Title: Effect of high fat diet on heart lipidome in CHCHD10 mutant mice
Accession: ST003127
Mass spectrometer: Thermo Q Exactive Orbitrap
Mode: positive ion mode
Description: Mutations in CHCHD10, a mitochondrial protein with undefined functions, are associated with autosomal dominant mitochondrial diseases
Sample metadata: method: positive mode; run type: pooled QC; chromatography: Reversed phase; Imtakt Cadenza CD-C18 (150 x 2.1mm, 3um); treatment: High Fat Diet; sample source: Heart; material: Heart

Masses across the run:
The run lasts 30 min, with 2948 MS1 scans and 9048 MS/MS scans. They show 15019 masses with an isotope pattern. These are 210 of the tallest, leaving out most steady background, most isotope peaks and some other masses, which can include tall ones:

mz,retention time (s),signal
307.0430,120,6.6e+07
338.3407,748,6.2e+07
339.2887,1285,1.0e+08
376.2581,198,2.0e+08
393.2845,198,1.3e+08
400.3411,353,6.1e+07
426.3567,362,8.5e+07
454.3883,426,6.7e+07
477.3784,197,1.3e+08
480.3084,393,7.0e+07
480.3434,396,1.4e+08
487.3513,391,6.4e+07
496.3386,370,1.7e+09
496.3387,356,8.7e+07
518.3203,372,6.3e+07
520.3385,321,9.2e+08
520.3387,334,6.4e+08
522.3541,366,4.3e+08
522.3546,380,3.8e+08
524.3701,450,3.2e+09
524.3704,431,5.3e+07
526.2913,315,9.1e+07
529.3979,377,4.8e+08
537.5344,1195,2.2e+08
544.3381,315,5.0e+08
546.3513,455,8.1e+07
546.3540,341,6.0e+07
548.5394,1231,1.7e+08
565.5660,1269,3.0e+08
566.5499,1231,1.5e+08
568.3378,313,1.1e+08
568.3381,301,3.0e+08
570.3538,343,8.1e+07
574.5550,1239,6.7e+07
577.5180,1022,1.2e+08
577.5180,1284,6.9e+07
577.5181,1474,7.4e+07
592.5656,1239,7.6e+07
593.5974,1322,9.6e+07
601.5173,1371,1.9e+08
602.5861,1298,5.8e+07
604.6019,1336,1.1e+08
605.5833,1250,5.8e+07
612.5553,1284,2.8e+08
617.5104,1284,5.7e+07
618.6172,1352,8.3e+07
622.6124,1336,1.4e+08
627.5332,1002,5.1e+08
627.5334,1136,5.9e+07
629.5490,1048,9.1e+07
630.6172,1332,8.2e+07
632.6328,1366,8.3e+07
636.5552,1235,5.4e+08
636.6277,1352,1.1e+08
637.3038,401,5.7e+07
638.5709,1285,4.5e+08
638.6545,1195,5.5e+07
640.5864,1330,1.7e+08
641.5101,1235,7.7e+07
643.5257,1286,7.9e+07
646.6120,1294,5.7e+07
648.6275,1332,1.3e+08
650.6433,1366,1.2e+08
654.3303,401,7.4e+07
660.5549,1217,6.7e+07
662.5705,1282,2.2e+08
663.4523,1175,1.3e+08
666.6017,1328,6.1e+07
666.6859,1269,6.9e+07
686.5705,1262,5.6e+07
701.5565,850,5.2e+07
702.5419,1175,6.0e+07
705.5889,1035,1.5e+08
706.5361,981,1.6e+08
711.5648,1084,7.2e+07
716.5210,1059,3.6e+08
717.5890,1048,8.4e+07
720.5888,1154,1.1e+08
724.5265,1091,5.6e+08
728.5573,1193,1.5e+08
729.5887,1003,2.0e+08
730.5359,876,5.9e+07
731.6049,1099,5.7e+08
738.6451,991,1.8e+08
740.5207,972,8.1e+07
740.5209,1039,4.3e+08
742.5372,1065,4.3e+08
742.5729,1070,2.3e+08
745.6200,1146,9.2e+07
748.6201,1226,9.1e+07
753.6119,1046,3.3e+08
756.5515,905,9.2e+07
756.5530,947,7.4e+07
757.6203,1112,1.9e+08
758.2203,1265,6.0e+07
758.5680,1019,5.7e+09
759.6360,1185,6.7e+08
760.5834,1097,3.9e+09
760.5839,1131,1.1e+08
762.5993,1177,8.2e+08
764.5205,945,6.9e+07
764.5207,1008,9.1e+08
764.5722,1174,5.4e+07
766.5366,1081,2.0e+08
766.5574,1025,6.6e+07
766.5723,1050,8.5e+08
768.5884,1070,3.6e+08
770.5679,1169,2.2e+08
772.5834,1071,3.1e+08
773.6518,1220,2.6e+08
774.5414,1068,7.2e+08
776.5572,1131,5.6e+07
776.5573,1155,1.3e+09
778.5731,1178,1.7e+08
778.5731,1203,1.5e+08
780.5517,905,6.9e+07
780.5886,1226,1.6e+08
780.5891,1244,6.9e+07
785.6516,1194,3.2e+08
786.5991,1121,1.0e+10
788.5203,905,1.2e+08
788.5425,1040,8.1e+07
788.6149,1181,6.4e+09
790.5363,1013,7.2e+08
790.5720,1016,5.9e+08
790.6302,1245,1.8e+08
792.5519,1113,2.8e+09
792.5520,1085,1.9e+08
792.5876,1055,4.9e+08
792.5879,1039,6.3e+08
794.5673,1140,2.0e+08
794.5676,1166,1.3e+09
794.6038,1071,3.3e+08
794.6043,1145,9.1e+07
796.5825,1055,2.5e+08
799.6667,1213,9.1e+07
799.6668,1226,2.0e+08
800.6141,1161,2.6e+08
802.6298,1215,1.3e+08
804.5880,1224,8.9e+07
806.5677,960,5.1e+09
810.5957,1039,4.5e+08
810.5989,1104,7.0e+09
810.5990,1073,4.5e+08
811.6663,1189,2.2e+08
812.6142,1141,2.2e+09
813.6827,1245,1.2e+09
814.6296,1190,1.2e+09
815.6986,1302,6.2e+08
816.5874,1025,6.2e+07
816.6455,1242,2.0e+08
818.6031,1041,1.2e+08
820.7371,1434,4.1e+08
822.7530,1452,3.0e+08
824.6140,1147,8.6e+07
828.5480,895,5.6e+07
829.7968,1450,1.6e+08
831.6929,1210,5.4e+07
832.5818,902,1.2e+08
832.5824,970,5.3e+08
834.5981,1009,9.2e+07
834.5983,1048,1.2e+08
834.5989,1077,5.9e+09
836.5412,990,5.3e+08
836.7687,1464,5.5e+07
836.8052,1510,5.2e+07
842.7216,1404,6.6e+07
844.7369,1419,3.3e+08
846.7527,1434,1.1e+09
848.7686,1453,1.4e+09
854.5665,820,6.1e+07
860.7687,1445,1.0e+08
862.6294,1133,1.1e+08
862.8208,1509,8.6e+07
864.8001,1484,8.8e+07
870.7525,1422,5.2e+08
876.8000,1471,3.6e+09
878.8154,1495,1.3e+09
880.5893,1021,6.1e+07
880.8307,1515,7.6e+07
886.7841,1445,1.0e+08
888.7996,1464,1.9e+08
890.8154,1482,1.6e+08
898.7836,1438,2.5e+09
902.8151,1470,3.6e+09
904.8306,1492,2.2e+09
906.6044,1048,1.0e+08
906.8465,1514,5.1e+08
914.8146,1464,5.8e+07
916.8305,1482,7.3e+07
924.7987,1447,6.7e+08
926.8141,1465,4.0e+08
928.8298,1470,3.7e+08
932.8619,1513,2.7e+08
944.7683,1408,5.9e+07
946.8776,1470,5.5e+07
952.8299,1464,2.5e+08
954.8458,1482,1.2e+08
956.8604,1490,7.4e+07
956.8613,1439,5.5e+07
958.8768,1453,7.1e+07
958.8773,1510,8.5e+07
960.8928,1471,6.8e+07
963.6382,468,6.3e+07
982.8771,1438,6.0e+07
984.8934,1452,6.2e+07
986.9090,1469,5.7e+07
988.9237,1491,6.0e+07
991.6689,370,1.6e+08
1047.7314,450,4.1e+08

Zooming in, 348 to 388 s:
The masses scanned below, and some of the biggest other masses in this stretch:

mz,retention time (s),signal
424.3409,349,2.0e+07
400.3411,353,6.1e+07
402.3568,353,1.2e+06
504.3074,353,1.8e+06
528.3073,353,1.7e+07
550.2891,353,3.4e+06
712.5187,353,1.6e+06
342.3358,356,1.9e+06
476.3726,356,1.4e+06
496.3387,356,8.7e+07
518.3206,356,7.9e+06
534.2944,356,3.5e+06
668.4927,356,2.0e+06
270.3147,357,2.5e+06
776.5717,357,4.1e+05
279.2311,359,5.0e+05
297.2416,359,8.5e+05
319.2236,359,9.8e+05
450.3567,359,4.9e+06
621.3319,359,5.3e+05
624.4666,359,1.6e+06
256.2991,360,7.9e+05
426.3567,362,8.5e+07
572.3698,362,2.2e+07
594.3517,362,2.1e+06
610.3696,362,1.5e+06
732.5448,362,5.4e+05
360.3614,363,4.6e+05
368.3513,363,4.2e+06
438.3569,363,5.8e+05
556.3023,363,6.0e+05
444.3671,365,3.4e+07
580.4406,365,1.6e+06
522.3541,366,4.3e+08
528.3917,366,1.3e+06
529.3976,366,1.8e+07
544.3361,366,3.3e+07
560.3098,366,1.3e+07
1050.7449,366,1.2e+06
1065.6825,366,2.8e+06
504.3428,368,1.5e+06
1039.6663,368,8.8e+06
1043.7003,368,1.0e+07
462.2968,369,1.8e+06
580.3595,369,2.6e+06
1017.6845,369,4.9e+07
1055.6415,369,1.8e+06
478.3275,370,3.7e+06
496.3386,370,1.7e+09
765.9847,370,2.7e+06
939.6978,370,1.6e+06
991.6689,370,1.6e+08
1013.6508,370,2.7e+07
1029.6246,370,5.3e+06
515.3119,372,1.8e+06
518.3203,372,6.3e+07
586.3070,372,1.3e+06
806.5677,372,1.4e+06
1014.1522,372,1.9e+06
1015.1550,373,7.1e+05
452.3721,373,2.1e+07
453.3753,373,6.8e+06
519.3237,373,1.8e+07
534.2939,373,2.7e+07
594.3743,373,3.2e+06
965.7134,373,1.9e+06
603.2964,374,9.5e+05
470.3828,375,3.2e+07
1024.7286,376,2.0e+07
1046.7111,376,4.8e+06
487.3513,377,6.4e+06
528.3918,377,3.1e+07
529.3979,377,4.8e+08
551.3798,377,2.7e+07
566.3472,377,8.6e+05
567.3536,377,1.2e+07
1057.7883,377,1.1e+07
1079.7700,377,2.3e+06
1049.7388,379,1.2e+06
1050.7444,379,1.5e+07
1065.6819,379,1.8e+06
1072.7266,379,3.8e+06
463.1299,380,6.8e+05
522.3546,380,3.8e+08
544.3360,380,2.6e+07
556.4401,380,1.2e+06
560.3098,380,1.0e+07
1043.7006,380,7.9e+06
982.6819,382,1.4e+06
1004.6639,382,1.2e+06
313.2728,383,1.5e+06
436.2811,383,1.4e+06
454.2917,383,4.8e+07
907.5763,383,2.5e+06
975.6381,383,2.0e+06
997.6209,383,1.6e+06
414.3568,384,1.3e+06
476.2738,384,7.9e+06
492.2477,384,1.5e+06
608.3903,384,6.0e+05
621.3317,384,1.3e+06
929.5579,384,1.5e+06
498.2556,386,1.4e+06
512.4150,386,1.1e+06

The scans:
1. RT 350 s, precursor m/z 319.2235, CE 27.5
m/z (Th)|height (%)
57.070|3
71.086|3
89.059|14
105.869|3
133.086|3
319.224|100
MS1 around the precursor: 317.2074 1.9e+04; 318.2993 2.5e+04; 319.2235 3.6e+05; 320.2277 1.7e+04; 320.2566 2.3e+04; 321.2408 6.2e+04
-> Tentative composition C18H32NaO3+. A better scan would help confirm this.

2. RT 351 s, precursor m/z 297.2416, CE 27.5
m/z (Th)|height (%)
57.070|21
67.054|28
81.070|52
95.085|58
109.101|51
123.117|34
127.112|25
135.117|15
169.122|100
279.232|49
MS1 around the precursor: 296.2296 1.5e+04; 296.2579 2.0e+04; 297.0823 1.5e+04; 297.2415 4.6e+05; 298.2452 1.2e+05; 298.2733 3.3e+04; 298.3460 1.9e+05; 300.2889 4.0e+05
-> Fragments: 279.232 C18H31O2+, 169.122 C10H17O2+, 123.117 C9H15+, 109.101 C8H13+, 95.085 C7H11+, 81.070 C6H9+. The ion is C18H33O3+.

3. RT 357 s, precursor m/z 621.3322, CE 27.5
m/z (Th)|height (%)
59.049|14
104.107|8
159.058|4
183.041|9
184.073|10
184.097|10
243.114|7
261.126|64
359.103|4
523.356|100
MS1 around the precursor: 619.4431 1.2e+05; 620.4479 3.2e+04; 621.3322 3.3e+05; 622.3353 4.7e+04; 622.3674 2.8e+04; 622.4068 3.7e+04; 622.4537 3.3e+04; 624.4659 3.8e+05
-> Peaks explained: 523.356 C29H51N2O4S+, 243.114 C12H20O3P+, 184.097 C9H14NO3+, 183.041 C5H12O5P+, 104.107 C5H14NO+, 59.049 C3H7O+. Ion C29H54N2O8PS+, likely [M+H]+ of C29H53N2O8PS; structure open. Class: Carboxylic acids and derivatives.
Chance of each structure for C29H53N2O8PS [M+H]+: 48% CCCCCC=CCC=CCCCCCCCC(=O)SCCNC(=O)CCNC(=O)C(O)C(C)(C)COP(=O)(O)O; 52% not listed

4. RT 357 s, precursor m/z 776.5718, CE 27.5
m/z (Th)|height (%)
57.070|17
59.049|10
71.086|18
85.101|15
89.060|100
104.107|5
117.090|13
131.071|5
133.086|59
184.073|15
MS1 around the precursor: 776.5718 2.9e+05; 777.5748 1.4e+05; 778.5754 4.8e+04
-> Assigned product ions: 133.086 C6H13O3+, 89.060 C4H9O2+, 71.086 C5H11+. Ion C38H82NO14+, likely [M+NH4]+ of C38H78O14; structure open. Class: Organooxygen compounds.
Chance of each structure for C38H78O14 [M+NH4]+: 47% CCCCCCCCCCCCOCCOCCOCCOCCOCCOCCOCCOCCOCCOCCOCCOCCOCCO; 53% not listed

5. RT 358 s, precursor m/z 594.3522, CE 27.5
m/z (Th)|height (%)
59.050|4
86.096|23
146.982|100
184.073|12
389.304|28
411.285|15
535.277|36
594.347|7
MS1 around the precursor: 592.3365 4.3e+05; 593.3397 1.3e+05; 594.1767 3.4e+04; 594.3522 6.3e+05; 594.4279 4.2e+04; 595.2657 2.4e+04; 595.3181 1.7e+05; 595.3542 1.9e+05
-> Fragment formulas: 535.277 C27H45NaO7P+, 146.982 C2H5NaO4P+. [M+Na]+ of LPC 22:4, C30H54NO7P.

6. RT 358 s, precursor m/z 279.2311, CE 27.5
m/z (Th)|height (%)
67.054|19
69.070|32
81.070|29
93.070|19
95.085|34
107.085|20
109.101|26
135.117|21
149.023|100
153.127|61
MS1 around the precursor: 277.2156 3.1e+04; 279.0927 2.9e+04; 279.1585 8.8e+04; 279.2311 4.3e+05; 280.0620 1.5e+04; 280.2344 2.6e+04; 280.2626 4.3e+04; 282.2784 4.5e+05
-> Comes out with scan 2, and together they fit one molecule, C18H32O3, as [M+H]+ there and [M+H-H2O]+ here. The ion is then C18H31O2+.

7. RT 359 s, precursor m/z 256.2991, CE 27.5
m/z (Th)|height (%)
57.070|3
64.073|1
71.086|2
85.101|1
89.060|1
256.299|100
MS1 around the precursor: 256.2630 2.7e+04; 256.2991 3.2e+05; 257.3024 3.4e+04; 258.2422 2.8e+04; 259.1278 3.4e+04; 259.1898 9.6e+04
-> Peaks explained: 85.101 C6H13+, 71.086 C5H11+, 57.070 C4H9+. The ion is C17H38N+. Class: Organonitrogen compounds.

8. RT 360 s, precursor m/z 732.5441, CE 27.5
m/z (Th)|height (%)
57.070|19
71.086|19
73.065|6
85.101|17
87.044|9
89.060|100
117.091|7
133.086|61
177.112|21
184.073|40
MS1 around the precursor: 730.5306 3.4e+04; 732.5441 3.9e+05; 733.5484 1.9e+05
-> Low-mass fragments fit 133.086 C6H13O3+, 89.060 C4H9O2+, 85.101 C6H13+, 71.086 C5H11+, 57.070 C4H9+. Often a marker: 133.086 (polyethylene glycol unit), 89.060 (polyethylene glycol unit); isomers are possible. No formula scored well. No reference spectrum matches.

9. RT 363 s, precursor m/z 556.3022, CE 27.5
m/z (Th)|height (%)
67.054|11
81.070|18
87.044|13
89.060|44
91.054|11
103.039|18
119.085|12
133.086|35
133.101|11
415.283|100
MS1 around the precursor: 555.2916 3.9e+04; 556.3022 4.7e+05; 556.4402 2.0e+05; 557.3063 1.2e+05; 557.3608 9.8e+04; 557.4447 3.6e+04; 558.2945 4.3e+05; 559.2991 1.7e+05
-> Neutral losses: C2H8NO4P to 415.283. Assigned product ions: 415.283 C26H39O4+, 103.039 C4H7O3+, 81.070 C6H9+. Tentative composition C28H47NO8P+. Class: Glycerophospholipids.

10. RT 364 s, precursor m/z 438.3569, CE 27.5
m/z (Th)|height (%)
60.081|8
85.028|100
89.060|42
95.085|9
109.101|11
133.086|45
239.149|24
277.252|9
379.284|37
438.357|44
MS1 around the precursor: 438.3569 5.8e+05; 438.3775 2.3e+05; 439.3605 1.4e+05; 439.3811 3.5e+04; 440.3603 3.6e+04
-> Assigned product ions: 379.284 C23H39O4+, 277.252 C19H33O+, 109.101 C8H13+, 95.085 C7H11+, 85.028 C4H5O2+, 60.081 C3H10N+. Lipid: CAR 19:2 (C26H47NO4, [M+H]+).

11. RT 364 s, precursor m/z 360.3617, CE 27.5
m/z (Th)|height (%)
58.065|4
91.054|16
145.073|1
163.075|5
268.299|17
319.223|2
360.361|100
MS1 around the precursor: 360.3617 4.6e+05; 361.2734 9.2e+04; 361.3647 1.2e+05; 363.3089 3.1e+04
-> Fragments: 268.299 C18H38N+, 91.054 C7H7+, 58.065 C3H8N+. [M]+ of C25H46N: Cetalkonium, CCCCCCCCCCCCCCCC[N+](C)(C)Cc1ccccc1, or an isomer much like it. Class: Benzene and substituted derivatives.

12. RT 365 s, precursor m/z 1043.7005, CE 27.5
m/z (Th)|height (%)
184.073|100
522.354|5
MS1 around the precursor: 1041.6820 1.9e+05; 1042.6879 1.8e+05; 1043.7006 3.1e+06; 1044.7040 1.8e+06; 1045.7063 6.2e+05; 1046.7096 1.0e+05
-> Tentative composition C52H105N2O14P2+.

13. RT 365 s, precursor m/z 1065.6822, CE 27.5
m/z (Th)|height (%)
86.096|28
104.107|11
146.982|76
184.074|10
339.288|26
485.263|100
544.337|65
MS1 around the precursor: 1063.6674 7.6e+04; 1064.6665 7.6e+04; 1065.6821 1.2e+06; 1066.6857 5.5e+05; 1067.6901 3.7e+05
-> Fragment formulas: 146.982 C2H5NaO4P+, 104.107 C5H14NO+, 86.096 C5H12N+. The ion is C52H104N2NaO14P2+. Class: Glycerophospholipids.

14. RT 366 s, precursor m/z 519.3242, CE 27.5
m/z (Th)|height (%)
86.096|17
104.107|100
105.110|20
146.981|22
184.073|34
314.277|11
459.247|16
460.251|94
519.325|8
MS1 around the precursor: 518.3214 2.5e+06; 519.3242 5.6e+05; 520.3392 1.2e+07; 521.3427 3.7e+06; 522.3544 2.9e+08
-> Neutral losses: C3H9N to 460.251. Tentatively the lipid LPC 16:0 (C24H50NO7P, [M+Na]+). The selected precursor is its M+1 isotope peak.

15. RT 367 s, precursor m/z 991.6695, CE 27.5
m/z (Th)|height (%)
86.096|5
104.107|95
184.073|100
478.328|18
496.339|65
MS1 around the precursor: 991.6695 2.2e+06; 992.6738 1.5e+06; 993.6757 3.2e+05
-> Assigned ions: 496.339 C24H51NO7P+, 478.328 C24H49NO6P+, 104.107 C5H14NO+, 86.096 C5H12N+. The ion is C48H101N2O14P2+. Class: Glycerophospholipids.

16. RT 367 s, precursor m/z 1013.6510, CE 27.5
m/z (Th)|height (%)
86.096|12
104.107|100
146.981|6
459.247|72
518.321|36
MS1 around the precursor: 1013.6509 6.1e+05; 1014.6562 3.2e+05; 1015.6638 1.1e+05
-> Elutes with scan 15, and together they fit one molecule, C48H100N2O14P2, as [M+H]+ there and [M+Na]+ here. That would make the ion C48H100N2NaO14P2+.

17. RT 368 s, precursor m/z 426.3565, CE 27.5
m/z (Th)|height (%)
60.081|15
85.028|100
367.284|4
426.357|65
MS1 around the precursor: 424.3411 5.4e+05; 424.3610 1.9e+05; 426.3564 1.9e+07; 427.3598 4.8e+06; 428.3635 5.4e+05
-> Fragments: 367.284 C22H39O4+, 85.028 C4H5O2+, 60.081 C3H10N+. The ion is C25H48NO4+. Class: Fatty Acyls.

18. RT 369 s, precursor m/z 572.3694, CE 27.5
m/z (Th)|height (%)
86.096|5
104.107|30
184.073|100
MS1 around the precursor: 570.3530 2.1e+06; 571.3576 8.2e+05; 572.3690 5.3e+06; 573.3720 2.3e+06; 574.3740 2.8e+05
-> Elutes with scan 5, and together they fit one molecule, C30H54NO7P, as [M+Na]+ there and [M+H]+ here. Assigned product ions: 104.107 C5H14NO+, 86.096 C5H12N+. [M+H]+ of LPC 22:4, C30H54NO7P (rule-based lipid annotation). The chain is known only by its carbons and double bonds.

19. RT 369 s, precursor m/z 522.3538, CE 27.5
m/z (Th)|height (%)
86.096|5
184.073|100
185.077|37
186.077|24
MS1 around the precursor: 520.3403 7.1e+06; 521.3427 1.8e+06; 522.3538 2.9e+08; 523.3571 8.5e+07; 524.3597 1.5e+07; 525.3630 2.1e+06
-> [M+H]+ of LPC 18:1, C26H52NO7P (rule-based lipid annotation).

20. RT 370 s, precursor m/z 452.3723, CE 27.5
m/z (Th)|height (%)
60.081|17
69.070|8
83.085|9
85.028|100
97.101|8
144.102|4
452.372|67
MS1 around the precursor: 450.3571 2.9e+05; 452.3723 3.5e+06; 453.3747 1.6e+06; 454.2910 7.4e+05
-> Peaks explained: 85.028 C4H5O2+, 60.081 C3H10N+. The ion is C27H50NO4+. Class: Fatty Acyls.

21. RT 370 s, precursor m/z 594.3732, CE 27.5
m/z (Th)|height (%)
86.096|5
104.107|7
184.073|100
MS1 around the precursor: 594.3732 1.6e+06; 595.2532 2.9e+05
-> PC 21:1;O, C29H56NO9P, [M+H]+ (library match). Belongs to phosphatidylcholine.

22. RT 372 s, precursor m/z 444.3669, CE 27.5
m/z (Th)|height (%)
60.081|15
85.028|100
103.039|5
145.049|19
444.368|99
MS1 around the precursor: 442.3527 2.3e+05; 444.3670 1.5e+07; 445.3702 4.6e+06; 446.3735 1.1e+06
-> [M+H]+ of CAR 18:0;O, C25H49NO5 (rule-based lipid annotation). Only the carbons, unsaturation and extra oxygens of the chain are known.

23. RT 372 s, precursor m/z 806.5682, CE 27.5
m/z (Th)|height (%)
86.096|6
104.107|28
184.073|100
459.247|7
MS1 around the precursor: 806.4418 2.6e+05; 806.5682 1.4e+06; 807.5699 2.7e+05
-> Peaks explained: 104.107 C5H14NO+, 86.096 C5H12N+. PC 38:6, C46H80NO8P, [M+H]+; phosphatidylcholine by its class-specific fragments.

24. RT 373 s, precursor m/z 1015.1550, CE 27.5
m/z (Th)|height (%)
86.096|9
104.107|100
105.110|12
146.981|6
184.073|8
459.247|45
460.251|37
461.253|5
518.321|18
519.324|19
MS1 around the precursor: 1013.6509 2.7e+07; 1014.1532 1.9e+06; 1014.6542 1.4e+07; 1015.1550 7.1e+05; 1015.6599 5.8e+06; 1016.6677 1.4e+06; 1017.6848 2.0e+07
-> Low-mass fragments fit 104.107 C5H14NO+, 86.096 C5H12N+. Often a marker: 104.107 (choline); isomers are possible. No formula scored well. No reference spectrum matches. The spectrum may be mixed.

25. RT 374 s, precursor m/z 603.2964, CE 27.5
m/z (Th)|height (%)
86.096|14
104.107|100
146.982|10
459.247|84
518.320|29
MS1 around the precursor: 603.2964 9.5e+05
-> Low-mass fragments fit 104.107 C5H14NO+, 86.096 C5H12N+. Often a marker: 104.107 (choline); isomers are possible. No formula scored well. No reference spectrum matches.

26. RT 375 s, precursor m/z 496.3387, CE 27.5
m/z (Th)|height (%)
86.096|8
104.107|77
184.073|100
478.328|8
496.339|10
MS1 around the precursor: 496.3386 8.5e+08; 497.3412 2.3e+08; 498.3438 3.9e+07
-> Assigned product ions: 104.107 C5H14NO+, 86.096 C5H12N+. lysophosphatidylcholine; LPC 16:0; C24H50NO7P; [M+H]+.

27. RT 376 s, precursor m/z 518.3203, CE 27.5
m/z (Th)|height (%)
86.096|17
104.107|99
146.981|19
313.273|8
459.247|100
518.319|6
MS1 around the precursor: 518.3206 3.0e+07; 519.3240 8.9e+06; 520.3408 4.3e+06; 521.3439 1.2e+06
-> Comes out with scan 26, and the two masses fit one molecule, C24H50NO7P, as [M+H]+ there and [M+Na]+ here. Neutral losses: C3H9N (trimethylamine) to 459.247. Characteristic ions: 104.107 choline. [M+Na]+ of LPC 16:0, C24H50NO7P; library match, given at the level the spectrum supports. Branching and the place of the chain on the backbone are not determined. Belongs to lysophosphatidylcholine.

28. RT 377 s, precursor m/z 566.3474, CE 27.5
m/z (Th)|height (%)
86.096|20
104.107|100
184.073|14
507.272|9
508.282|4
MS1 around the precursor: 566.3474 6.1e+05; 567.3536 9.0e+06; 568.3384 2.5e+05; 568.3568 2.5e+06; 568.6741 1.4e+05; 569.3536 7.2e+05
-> Low-mass fragments fit 104.107 C5H14NO+, 86.096 C5H12N+. Often a marker: 104.107 (choline); isomers are possible. No formula scored well. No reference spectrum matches.

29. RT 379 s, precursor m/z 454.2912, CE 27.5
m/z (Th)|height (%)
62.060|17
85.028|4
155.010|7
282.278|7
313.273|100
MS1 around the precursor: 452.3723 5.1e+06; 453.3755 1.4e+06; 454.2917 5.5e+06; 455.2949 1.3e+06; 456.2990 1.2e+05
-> Fragment formulas: 313.273 C19H37O3+, 282.278 C18H36NO+, 155.010 C3H8O5P+, 85.028 C4H5O2+, 62.060 C2H8NO+. lysophosphatidylethanolamine; LPE 16:0; C21H44NO7P; [M+H]+.

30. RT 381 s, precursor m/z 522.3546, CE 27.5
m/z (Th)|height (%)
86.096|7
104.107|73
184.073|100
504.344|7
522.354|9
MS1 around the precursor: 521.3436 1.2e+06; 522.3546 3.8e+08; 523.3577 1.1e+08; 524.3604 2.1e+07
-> Fragments: 504.344 C26H51NO6P+, 104.107 C5H14NO+, 86.096 C5H12N+. [M+H]+ of LPC 18:1, C26H52NO7P (rule-based lipid annotation). Double-bond position and branching are not determined.

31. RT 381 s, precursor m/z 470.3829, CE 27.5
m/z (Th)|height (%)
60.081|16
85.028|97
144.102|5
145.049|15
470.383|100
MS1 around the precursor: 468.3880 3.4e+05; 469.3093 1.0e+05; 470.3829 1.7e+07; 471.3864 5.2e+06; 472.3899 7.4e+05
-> Assigned ions: 145.049 C6H9O4+, 144.102 C7H14NO2+, 85.028 C4H5O2+, 60.081 C3H10N+. CAR 20:1;O, C27H51NO5, [M+H]+; acylcarnitine by its class-specific fragments. Only the carbons, unsaturation and extra oxygens of the chain are known.

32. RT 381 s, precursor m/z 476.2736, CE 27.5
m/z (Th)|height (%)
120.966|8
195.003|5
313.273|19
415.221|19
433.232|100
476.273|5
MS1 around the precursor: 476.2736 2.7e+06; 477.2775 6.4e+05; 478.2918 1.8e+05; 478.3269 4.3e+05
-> Appears at about the same time as scan 29, and the two masses fit one molecule, C21H44NO7P, as [M+H]+ there and [M+Na]+ here. Peaks explained: 433.232 C19H39NaO7P+, 415.221 C19H37NaO6P+, 313.273 C19H37O3+, 195.003 C3H9NaO6P+. C21H44NO7P, seen as [M+Na]+: LPE 16:0. The spectrum gives chain length, not branching or attachment site. Compound class: lysophosphatidylethanolamine.

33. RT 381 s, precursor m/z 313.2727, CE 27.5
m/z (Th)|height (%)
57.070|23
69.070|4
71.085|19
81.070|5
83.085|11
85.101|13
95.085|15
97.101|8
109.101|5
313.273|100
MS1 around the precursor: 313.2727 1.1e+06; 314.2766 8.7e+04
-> Assigned ions: 71.085 C5H11+, 57.070 C4H9+. The ion is C19H37O3+. Class: Glycerolipids. May be an in-source fragment.

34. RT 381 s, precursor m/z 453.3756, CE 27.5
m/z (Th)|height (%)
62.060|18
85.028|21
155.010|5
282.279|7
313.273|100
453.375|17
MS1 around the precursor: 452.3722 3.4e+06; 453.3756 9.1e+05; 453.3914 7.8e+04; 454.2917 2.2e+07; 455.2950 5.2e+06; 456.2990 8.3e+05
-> The ion is C27H50NO4+. Class: Fatty Acyls. The selected precursor is its M+1 isotope peak.

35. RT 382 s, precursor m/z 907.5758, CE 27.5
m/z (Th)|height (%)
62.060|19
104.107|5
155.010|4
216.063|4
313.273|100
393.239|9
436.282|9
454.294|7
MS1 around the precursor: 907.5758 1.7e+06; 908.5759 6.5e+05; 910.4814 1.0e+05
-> Appears at about the same time as scan 29, and together they fit one molecule, C21H44NO7P, as [M+H]+ there and [2M+H]+ here. So this ion is probably C42H89N2O14P2+.

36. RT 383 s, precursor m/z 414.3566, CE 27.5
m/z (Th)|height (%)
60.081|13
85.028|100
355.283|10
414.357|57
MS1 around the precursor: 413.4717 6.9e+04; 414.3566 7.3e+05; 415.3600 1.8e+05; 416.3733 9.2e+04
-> Peaks explained: 355.283 C21H39O4+, 85.028 C4H5O2+, 60.081 C3H10N+. Level 3: CAR 17:0 | C24H47NO4 | [M+H]+. The spectrum gives chain length, not branching or attachment site.

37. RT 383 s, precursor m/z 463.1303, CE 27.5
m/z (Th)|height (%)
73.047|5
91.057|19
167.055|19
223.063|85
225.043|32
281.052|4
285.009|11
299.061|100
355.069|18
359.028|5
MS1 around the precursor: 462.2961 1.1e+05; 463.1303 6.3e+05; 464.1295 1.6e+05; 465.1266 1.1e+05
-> Likely siloxane background ion.

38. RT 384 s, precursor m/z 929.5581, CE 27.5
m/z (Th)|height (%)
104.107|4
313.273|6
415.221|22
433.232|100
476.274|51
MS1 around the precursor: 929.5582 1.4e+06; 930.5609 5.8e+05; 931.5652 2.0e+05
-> Elutes with scan 29, and the two masses fit one molecule, C21H44NO7P, as [M+H]+ there and [2M+Na]+ here. So this ion is probably C42H88N2NaO14P2+.

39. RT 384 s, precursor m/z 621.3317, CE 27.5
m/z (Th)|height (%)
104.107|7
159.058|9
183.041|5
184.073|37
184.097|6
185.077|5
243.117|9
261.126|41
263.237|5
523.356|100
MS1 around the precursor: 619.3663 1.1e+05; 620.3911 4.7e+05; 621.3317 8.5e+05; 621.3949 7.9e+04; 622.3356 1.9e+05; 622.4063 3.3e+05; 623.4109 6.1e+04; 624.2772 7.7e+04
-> Fragment formulas: 523.356 C29H51N2O4S+, 159.058 C6H11N2OS+, 104.107 C5H14NO+. Ion C29H54N2O8PS+, likely [M+H]+ of C29H53N2O8PS; structure open. Class: Carboxylic acids and derivatives.
Chance of each structure for C29H53N2O8PS [M+H]+: 48% CCCCCC=CCC=CCCCCCCCC(=O)SCCNC(=O)CCNC(=O)C(O)C(C)(C)COP(=O)(O)O; 52% not listed

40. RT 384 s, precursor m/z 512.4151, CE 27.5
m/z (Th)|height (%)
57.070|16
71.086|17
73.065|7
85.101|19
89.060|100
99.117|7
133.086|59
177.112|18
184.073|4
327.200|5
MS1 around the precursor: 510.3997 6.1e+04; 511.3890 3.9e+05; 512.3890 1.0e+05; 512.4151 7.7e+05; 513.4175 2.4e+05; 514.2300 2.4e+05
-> Peaks explained: 133.086 C6H13O3+, 89.060 C4H9O2+. Level 3: related to the [M+NH4]+ ion of Polidocanol, CCCCCCCCCCCCOCCOCCOCCOCCOCCOCCOCCOCCOCCO, with -C4H8O2 (-88.0524 Da). 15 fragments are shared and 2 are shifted. Ion C26H58NO8+, neutral C26H54O8. The link is tentative.

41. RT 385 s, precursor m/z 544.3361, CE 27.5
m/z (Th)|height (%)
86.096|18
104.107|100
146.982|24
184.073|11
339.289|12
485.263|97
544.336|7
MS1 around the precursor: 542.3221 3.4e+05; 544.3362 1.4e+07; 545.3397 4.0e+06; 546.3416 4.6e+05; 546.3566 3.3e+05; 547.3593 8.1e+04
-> Appears at about the same time as scan 30, and together they fit one molecule, C26H52NO7P, as [M+H]+ there and [M+Na]+ here. The precursor loses C3H9N (trimethylamine) to 485.263. Diagnostic: 104.107 choline. LPC 18:1, C26H52NO7P, [M+Na]+ (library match). The chain is known only by its carbons and double bonds. Compound class: lysophosphatidylcholine.

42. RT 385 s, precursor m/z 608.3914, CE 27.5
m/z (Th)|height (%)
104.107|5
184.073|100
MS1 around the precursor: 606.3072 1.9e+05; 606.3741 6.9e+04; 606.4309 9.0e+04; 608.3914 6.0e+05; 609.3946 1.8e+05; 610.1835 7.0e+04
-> The ion is C30H59NO9P+. Class: Glycerophospholipids.

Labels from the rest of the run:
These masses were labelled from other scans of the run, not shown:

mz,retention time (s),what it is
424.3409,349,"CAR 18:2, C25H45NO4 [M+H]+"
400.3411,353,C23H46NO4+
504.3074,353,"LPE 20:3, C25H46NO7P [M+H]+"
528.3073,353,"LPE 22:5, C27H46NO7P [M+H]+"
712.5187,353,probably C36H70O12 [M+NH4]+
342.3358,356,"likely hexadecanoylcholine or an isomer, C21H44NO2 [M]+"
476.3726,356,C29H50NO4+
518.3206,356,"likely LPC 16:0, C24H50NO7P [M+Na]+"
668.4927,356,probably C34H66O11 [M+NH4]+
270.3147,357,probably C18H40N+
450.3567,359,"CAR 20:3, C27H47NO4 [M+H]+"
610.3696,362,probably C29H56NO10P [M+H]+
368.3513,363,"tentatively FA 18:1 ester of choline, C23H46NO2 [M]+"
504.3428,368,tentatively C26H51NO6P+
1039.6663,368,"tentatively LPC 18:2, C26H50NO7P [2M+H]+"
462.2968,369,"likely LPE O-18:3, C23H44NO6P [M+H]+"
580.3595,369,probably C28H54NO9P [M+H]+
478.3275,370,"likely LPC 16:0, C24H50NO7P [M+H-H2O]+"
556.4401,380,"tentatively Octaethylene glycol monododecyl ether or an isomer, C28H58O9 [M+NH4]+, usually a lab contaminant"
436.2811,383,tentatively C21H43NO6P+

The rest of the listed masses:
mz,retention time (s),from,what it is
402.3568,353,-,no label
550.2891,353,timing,probably [M+Na]+ of the molecule that gives 528.3073 (LPE 22:5)
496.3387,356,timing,probably [M+H]+ of the molecule that gives 518.3206 (likely LPC 16:0)
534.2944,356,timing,probably [M+K]+ of the molecule that gives 518.3206 (likely LPC 16:0)
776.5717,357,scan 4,probably C38H78O14 [M+NH4]+
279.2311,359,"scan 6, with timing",probably [M+H-H2O]+ of the molecule that gives 297.2416 (C18H32O3)
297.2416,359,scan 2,"C18H33O3+, which with 319.2236 and 279.2311 fits [M+H]+ of C18H32O3"
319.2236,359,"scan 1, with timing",probably [M+Na]+ of the molecule that gives 297.2416 (C18H32O3)
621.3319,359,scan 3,probably C29H53N2O8PS [M+H]+
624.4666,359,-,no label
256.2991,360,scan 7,C17H38N+
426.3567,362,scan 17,C25H48NO4+
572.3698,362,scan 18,"LPC 22:4, C30H54NO7P [M+H]+"
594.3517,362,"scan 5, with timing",probably [M+Na]+ of the molecule that gives 572.3698 (LPC 22:4)
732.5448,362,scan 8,no label
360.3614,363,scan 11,"Cetalkonium or an isomer, C25H46N [M]+, usually a lab contaminant"
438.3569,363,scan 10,"CAR 19:2, C26H47NO4 [M+H]+"
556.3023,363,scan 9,tentatively C28H47NO8P+
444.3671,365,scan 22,"CAR 18:0;O, C25H49NO5 [M+H]+"
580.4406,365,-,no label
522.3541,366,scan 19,"LPC 18:1, C26H52NO7P [M+H]+"
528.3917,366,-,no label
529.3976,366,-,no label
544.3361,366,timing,probably [M+Na]+ of the molecule that gives 522.3541 (LPC 18:1)
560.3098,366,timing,probably [M+K]+ of the molecule that gives 522.3541 (LPC 18:1)
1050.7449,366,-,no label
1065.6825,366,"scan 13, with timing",probably [2M+Na]+ of the molecule that gives 522.3541 (LPC 18:1)
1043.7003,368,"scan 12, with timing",probably [2M+H]+ of the molecule that gives 522.3541 (LPC 18:1)
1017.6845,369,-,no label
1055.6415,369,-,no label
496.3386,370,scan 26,"LPC 16:0, C24H50NO7P [M+H]+"
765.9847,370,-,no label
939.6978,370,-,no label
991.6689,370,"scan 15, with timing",probably [2M+H]+ of the molecule that gives 496.3386 (LPC 16:0)
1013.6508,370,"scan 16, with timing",probably [2M+Na]+ of the molecule that gives 496.3386 (LPC 16:0)
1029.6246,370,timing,probably [2M+K]+ of the molecule that gives 496.3386 (LPC 16:0)
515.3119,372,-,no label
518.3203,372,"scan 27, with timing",probably [M+Na]+ of the molecule that gives 496.3386 (LPC 16:0)
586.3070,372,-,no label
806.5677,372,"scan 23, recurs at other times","PC 38:6, C46H80NO8P [M+H]+ (perhaps background, or a peak's tail)"
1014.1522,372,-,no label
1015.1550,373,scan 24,no label
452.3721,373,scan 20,C27H50NO4+
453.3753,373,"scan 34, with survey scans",probably an isotope peak of 452.3721
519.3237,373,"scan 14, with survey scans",probably an isotope peak of 518.3203
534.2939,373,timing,probably [M+K]+ of the molecule that gives 496.3386 (LPC 16:0)
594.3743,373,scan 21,"putatively PC 21:1;O, C29H56NO9P [M+H]+"
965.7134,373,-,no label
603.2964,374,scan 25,no label
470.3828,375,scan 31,"CAR 20:1;O, C27H51NO5 [M+H]+"
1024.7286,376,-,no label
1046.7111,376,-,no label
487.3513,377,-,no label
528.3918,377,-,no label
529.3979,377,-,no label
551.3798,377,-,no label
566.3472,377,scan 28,no label
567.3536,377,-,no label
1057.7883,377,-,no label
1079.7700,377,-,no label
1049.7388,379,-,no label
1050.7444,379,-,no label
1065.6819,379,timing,probably [2M+Na]+ of the molecule that gives 522.3546 (LPC 18:1)
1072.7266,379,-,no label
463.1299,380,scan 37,probably a siloxane background ion
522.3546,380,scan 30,"LPC 18:1, C26H52NO7P [M+H]+"
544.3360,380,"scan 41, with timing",probably [M+Na]+ of the molecule that gives 522.3546 (LPC 18:1)
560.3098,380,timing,probably [M+K]+ of the molecule that gives 522.3546 (LPC 18:1)
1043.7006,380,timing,probably [2M+H]+ of the molecule that gives 522.3546 (LPC 18:1)
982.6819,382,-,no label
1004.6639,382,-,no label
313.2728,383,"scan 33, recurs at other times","C19H37O3+ (perhaps background, or a peak's tail)"
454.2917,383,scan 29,"LPE 16:0, C21H44NO7P [M+H]+"
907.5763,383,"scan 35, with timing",probably [2M+H]+ of the molecule that gives 454.2917 (LPE 16:0)
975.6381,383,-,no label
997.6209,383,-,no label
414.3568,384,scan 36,"CAR 17:0, C24H47NO4 [M+H]+"
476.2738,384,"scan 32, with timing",probably [M+Na]+ of the molecule that gives 454.2917 (LPE 16:0)
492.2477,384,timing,probably [M+K]+ of the molecule that gives 454.2917 (LPE 16:0)
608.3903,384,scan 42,C30H59NO9P+
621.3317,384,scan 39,probably C29H53N2O8PS [M+H]+
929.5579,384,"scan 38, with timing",probably [2M+Na]+ of the molecule that gives 454.2917 (LPE 16:0)
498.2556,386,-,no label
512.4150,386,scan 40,probably C26H54O8 [M+NH4]+

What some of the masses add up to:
- At 353 s, 2 masses probably come from one molecule, LPE 22:5 (C27H46NO7P): 528.3073 [M+H]+ and 550.2891 [M+Na]+.
- At 356 s, 3 masses probably come from one molecule, likely LPC 16:0 (C24H50NO7P): 518.3206 [M+Na]+, 496.3387 [M+H]+ and 534.2944 [M+K]+.
- At 359 s, 3 masses probably come from one molecule, C18H32O3: 297.2416 [M+H]+, 319.2236 [M+Na]+ and 279.2311 [M+H-H2O]+.
- At 362 s, 2 masses probably come from one molecule, LPC 22:4 (C30H54NO7P): 572.3698 [M+H]+ and 594.3517 [M+Na]+.
- At 366 s, 5 masses probably come from one molecule, LPC 18:1 (C26H52NO7P): 522.3541 [M+H]+, 544.3361 [M+Na]+, 560.3098 [M+K]+, 1043.7003 [2M+H]+ and 1065.6825 [2M+Na]+.
- At 370 s, 6 masses probably come from one molecule, LPC 16:0 (C24H50NO7P): 496.3386 [M+H]+, 518.3203 [M+Na]+, 534.2939 [M+K]+, 991.6689 [2M+H]+, 1013.6508 [2M+Na]+ and 1029.6246 [2M+K]+.
- At 380 s, 5 masses probably come from one molecule, LPC 18:1 (C26H52NO7P): 522.3546 [M+H]+, 544.3360 [M+Na]+, 560.3098 [M+K]+, 1043.7006 [2M+H]+ and 1065.6819 [2M+Na]+.
- At 383 s, 5 masses probably come from one molecule, LPE 16:0 (C21H44NO7P): 454.2917 [M+H]+, 476.2738 [M+Na]+, 492.2477 [M+K]+, 907.5763 [2M+H]+ and 929.5579 [2M+Na]+.